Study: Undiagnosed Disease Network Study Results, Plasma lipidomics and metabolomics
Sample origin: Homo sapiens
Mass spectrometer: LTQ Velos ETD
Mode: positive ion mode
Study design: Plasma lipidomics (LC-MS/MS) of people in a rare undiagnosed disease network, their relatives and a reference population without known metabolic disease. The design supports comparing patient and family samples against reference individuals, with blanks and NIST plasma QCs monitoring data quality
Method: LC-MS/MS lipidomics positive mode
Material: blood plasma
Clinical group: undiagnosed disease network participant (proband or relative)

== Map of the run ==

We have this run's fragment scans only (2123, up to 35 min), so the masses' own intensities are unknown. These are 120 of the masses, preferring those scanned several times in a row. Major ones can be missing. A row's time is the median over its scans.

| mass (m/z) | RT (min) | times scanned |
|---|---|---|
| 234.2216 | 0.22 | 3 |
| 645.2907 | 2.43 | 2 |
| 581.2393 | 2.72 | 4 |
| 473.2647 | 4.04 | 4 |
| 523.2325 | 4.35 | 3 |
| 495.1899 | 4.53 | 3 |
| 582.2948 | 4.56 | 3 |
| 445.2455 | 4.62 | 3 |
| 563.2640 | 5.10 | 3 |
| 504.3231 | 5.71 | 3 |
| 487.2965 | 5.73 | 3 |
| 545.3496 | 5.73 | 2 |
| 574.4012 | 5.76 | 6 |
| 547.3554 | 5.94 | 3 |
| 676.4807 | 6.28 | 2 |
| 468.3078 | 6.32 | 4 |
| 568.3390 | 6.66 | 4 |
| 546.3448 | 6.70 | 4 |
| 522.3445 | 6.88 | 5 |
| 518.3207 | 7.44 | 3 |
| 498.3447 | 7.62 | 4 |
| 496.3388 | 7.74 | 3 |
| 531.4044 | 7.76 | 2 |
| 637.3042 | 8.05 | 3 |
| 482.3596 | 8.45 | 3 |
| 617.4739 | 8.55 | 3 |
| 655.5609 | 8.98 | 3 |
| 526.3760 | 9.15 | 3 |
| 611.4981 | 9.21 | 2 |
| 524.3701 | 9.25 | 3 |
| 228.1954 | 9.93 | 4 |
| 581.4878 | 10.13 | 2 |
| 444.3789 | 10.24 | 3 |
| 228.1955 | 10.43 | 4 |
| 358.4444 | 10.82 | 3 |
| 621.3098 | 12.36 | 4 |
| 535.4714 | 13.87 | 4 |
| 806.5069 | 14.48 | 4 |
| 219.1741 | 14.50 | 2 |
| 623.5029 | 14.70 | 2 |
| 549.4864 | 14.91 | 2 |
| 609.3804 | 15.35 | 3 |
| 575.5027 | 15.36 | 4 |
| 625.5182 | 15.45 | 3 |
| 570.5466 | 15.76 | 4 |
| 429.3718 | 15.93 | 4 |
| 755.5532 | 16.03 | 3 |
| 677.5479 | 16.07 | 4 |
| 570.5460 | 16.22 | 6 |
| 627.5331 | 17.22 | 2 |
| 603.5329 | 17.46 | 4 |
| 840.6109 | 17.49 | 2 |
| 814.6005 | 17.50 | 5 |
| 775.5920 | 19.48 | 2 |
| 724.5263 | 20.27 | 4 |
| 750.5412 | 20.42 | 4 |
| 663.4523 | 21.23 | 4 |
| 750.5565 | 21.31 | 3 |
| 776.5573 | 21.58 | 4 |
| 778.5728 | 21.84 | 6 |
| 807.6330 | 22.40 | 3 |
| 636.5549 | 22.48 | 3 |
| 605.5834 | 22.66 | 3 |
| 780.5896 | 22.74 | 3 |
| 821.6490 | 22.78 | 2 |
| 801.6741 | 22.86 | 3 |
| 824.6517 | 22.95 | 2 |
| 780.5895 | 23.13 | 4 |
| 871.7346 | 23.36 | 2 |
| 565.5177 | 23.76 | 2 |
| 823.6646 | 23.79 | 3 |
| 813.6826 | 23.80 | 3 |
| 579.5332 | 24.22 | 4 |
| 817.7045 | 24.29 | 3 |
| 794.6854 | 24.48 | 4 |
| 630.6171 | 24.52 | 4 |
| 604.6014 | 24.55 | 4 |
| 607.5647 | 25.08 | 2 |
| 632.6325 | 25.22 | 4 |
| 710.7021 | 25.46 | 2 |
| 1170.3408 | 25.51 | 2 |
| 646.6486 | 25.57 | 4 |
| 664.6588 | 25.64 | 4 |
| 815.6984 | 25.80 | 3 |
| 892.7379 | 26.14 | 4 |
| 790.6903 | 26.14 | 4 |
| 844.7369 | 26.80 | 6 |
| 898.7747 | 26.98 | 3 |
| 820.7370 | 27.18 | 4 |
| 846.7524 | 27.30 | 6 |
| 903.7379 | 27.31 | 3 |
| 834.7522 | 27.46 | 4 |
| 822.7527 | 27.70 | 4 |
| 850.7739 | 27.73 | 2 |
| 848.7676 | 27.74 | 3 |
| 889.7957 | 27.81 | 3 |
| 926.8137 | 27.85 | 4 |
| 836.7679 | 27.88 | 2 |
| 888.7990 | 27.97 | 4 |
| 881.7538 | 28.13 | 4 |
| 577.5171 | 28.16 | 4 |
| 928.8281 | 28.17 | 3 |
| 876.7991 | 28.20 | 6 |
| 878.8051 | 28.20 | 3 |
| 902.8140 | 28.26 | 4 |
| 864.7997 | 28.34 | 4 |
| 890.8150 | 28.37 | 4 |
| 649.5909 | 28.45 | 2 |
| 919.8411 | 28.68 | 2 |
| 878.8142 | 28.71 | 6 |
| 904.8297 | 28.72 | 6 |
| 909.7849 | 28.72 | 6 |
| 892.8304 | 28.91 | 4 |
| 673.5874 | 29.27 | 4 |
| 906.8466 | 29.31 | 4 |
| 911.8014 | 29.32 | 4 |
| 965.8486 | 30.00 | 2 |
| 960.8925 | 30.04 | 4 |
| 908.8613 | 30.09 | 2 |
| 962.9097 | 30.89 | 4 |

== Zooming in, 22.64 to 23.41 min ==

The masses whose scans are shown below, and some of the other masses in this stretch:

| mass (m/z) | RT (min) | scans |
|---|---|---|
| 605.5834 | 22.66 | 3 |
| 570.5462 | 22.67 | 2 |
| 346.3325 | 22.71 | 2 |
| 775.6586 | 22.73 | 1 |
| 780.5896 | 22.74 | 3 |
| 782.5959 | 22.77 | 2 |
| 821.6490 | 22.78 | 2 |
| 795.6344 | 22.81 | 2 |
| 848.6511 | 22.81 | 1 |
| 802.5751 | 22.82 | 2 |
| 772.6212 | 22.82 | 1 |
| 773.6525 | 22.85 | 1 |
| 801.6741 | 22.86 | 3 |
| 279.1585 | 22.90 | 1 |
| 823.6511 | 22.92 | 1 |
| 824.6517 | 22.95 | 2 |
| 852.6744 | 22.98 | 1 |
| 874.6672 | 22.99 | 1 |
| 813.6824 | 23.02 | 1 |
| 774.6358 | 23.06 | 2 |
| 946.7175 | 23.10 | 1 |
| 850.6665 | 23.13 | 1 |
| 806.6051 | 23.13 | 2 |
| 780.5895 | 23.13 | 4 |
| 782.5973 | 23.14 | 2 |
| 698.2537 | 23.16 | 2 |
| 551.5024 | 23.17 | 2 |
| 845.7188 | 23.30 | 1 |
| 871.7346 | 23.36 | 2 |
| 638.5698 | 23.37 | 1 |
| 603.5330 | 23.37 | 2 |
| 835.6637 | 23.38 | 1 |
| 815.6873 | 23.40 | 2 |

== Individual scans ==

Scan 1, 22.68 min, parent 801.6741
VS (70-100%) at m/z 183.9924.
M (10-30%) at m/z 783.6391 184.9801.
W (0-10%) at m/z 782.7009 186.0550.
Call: Tentatively the lipid SM 41:2;O2 (C46H91N2O6P, [M+H]+). What was isolated is the M+2 isotope of that ion.

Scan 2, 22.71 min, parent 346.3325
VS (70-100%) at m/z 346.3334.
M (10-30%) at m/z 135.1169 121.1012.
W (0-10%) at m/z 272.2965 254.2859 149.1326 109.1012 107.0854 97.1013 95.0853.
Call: Low-mass fragments fit 135.1169 C10H15+, 121.1012 C9H13+, 109.1012 C8H13+, 107.0854 C8H11+, 97.1013 C7H13+, 95.0853 C7H11+. Formula: undetermined. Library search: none.

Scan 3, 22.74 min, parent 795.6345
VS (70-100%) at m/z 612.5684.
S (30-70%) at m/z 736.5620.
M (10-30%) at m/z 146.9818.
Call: Ion C44H89N2NaO6P+, likely [M+Na]+ of C44H89N2O6P; structure open. Likely class: Sphingolipids.
Peak assignments: 146.9818 C2H5NaO4P+; 612.5684 C39H75NNaO2+; 736.5620 C41H80NNaO6P+ (loss of C3H9N)

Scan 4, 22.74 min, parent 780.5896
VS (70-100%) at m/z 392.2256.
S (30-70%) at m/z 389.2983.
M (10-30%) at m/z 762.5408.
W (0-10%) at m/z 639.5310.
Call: Ion formula probably C45H83NO7P+.
Peak assignments: 639.5310 C35H76O7P+

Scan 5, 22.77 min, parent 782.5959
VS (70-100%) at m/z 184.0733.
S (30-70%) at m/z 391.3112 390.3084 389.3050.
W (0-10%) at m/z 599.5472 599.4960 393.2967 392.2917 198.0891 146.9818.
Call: Ion formula probably C45H83NO7P+. What was isolated is the M+2 isotope of that ion.

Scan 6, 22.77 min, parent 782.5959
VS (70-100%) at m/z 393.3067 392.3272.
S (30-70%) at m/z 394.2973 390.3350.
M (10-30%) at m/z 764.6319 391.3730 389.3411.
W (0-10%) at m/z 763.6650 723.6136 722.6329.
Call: Ion formula probably C45H83NO7P+. What was isolated is the M+2 isotope of that ion.

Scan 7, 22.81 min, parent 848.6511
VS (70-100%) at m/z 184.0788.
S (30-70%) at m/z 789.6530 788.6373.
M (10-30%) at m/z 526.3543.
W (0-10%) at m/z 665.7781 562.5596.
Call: Ion formula probably C50H91NO7P+. This scan alone may not settle the call. Some main peaks are unassigned, so the spectrum may be mixed.

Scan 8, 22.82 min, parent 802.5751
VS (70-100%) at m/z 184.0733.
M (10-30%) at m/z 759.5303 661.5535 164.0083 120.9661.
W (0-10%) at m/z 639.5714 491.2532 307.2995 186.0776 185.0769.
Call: Formula only (level 4): ion C47H81NO7P+; adduct uncertain.
Peak assignments: 184.0733 C5H15NO4P+; 307.2995 C21H39O+; 639.5714 C43H75O3+; 759.5303 C45H76O7P+ (loss of C2H5N)

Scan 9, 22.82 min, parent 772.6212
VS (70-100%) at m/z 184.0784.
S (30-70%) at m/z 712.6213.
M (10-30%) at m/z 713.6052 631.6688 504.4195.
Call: Ion formula probably C44H87NO7P+. Some main peaks are unassigned, so the spectrum may be mixed.

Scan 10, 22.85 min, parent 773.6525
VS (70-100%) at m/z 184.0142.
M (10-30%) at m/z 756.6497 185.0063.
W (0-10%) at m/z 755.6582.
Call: Appears at about the same time as scan 3, and together they fit one molecule, C44H89N2O6P, as [M+Na]+ there and [M+H]+ here. So this ion is probably C44H90N2O6P+.

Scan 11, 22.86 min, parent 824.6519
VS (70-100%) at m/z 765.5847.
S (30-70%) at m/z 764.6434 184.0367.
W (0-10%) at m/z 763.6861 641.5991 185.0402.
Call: Ion formula probably C48H91NO7P+. This scan alone may not settle the call.
Peak assignments: 184.0367 C4H11NO5P+; 764.6434 C47H89O5P+•

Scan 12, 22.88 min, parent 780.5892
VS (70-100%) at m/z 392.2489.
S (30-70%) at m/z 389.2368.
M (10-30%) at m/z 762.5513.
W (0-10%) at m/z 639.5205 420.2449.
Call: Ion formula C45H83NO7P+; adduct and structure open. Likely class: Glycerophospholipids. This scan alone may not settle the call.

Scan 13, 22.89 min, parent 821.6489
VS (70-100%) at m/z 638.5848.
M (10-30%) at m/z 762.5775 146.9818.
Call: Ion C46H91N2NaO6P+, likely [M+Na]+ of C46H91N2O6P; structure open. Likely class: Sphingolipids.
Peak assignments: 146.9818 C2H5NaO4P+; 762.5775 C43H82NNaO6P+ (loss of C3H9N)

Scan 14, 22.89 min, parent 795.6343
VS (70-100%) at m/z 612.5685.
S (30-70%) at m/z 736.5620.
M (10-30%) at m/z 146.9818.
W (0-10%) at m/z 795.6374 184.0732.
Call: Ion C44H89N2NaO6P+, likely [M+Na]+ of C44H89N2O6P; structure open. Likely class: Sphingolipids.
Peak assignments: 146.9818 C2H5NaO4P+; 736.5620 C41H80NNaO6P+ (loss of C3H9N); 795.6374 precursor

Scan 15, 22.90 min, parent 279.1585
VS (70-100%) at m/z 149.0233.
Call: Ion C16H23O4+, likely [M+H]+ of C16H22O4; structure open. Likely class: Benzene and substituted derivatives.
Peak assignments: 149.0233 C8H5O3+
Possible structures for C16H22O4 [M+H]+ (probability): Dibutyl phthalate, CCCCOC(=O)c1ccccc1C(=O)OCCCC, p=27%; Diisobutyl phthalate, CC(C)COC(=O)c1ccccc1C(=O)OCC(C)C, p=7%; Octyl hydrogen phthalate, CCCCCCCCOC(=O)c1ccccc1C(=O)O, p=6%; other, p=60%

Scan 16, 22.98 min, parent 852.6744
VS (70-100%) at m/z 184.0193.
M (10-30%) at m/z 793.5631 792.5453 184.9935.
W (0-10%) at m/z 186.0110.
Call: Ion formula probably C50H93NO7P+. What was isolated is the M+2 isotope of that ion.

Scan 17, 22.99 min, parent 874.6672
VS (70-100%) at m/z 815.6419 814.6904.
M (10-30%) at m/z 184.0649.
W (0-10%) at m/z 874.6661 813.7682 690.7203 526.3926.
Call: Ion formula probably C52H93NO7P+. This scan alone may not settle the call.

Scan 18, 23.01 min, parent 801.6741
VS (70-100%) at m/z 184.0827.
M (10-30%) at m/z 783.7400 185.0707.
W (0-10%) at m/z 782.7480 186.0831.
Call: Ion formula probably C46H92N2O6P+. What was isolated is the M+2 isotope of that ion.

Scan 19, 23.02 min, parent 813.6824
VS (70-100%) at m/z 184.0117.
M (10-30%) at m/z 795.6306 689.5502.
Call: Ion formula probably C47H94N2O6P+. This scan alone may not settle the call.

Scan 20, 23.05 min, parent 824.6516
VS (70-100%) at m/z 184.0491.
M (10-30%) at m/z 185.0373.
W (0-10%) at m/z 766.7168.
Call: Ion formula probably C48H91NO7P+. Likely class: Glycerophospholipids. This scan alone may not settle the call.

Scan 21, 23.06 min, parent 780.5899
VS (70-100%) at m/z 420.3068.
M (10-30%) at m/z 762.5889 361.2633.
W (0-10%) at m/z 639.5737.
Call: Ion formula probably C45H83NO7P+. This scan alone may not settle the call.

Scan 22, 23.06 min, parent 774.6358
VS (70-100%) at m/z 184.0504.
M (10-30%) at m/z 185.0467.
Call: Ion formula probably C44H89NO7P+. This scan alone may not settle the call.

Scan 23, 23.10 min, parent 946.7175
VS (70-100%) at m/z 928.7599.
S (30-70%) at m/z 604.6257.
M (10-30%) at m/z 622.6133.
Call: Ion formula probably C52H100NO13+. This scan alone may not settle the call. Some main peaks are unassigned, so the spectrum may be mixed.

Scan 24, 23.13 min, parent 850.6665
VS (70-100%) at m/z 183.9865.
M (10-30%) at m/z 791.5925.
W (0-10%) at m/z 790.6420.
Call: Ion formula probably C50H93NO7P+. This scan alone may not settle the call.

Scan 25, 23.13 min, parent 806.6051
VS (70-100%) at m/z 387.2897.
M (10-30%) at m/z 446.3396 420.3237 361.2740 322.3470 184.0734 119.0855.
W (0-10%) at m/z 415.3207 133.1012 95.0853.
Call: Ion formula C47H85NO7P+; adduct and structure open. Likely class: Glycerophospholipids.
Peak assignments: 95.0853 C7H11+; 119.0855 C9H11+; 133.1012 C10H13+; 184.0734 C5H15NO4P+; 322.3470 C22H44N+; 361.2740 C23H37O3+; 387.2897 C25H39O3+; 415.3207 C27H43O3+; 420.3237 C22H47NO4P+; 446.3396 C24H49NO4P+

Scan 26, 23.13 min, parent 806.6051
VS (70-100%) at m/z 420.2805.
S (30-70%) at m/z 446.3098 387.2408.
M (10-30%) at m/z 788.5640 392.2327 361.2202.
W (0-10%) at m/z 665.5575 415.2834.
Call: Ion formula C47H85NO7P+; adduct and structure open. Likely class: Glycerophospholipids. This scan alone may not settle the call.
Peak assignments: 387.2408 C23H33NO4+•; 415.2834 C26H39O4+

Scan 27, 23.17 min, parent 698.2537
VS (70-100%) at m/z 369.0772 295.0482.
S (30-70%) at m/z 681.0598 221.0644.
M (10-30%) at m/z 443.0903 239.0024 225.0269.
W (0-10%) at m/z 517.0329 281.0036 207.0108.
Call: Reads as siloxane background ion. This scan alone may not settle the call.

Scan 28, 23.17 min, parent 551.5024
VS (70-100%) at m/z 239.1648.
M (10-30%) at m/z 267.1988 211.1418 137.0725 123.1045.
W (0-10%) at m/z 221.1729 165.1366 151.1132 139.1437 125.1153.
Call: Ion formula C35H67O4+; adduct and structure open. Likely class: Glycerolipids. This scan alone may not settle the call.
Peak assignments: 239.1648 C14H23O3+

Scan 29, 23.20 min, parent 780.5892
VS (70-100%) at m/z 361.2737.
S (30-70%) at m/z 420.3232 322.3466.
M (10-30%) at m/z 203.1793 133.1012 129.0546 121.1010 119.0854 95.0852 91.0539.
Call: Ion formula C45H83NO7P+; adduct and structure open. Likely class: Glycerophospholipids.
Peak assignments: 91.0539 C7H7+; 95.0852 C7H11+; 119.0854 C9H11+; 121.1010 C9H13+; 129.0546 C6H9O3+; 133.1012 C10H13+; 203.1793 C15H23+; 322.3466 C22H44N+; 361.2737 C23H37O3+; 420.3232 C22H47NO4P+

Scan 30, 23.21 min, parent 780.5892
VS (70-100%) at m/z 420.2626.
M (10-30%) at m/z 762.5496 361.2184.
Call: Ion formula C45H83NO7P+; adduct and structure open. Likely class: Glycerophospholipids. This scan alone may not settle the call.

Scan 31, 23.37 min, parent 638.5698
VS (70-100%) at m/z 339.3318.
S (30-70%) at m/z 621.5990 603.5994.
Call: Ion formula C39H76NO5+; adduct and structure open. This scan alone may not settle the call. Some main peaks are unassigned, so the spectrum may be mixed.

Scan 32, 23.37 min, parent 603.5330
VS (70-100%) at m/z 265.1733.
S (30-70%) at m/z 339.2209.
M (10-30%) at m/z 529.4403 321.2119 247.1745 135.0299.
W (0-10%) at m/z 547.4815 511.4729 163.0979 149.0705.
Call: Ion formula C39H71O4+; adduct and structure open. This scan alone may not settle the call. Some main peaks are unassigned, so the spectrum may be mixed.

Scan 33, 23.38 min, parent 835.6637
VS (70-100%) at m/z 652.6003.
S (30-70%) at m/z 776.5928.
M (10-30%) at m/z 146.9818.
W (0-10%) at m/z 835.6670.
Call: Lipid SM 42:2;O2 (C47H93N2O6P, [M+Na]+); chains and positions are not fixed.
Peak assignments: 146.9818 C2H5NaO4P+; 776.5928 C44H84NNaO6P+ (loss of C3H9N); 835.6670 precursor

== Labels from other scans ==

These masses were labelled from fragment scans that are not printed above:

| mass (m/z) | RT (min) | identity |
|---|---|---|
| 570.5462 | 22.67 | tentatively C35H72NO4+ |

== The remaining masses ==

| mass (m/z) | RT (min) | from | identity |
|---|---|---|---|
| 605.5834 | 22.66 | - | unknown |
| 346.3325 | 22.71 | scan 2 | unknown |
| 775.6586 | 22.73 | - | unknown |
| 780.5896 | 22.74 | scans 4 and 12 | tentatively C45H83NO7P+ |
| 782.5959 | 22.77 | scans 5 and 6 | perhaps an isotope peak of C45H83NO7P+ |
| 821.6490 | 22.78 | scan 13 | probably C46H91N2O6P [M+Na]+ |
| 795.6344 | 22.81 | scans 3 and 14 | probably C44H89N2O6P [M+Na]+ |
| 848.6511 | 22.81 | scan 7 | tentatively C50H91NO7P+ (the spectrum may be mixed) |
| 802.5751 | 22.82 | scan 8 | C47H81NO7P+ |
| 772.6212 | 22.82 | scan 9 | tentatively C44H87NO7P+ (the spectrum may be mixed) |
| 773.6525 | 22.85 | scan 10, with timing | probably [M+H]+ of the molecule that gives 795.6344 (C44H89N2O6P) |
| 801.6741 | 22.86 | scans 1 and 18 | perhaps an isotope peak of C46H92N2O6P+ |
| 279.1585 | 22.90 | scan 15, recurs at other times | probably C16H22O4 [M+H]+ (perhaps background, or a peak's tail) |
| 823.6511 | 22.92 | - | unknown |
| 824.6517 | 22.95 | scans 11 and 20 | tentatively C48H91NO7P+ |
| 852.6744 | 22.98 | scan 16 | perhaps an isotope peak of C50H93NO7P+ |
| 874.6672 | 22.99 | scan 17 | tentatively C52H93NO7P+ |
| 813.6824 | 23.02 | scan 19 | tentatively C47H94N2O6P+ |
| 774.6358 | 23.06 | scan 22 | tentatively C44H89NO7P+ |
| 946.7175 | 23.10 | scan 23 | tentatively C52H100NO13+ (the spectrum may be mixed) |
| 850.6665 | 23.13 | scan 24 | tentatively C50H93NO7P+ |
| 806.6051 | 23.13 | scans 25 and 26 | C47H85NO7P+ |
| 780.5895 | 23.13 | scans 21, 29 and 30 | tentatively C45H83NO7P+ |
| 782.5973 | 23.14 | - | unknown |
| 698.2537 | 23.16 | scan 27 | probably a siloxane background ion |
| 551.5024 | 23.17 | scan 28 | probably C35H67O4+ |
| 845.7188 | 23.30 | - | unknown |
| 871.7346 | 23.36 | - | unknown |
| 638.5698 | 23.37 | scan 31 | probably C39H76NO5+ (the spectrum may be mixed) |
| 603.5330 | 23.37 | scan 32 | probably C39H71O4+ (the spectrum may be mixed) |
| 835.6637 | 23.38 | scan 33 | SM 42:2;O2, C47H93N2O6P [M+Na]+ |
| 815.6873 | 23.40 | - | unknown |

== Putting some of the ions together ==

- At 22.81 min, 2 masses probably come from one molecule, C44H89N2O6P: 795.6344 [M+Na]+ and 773.6525 [M+H]+.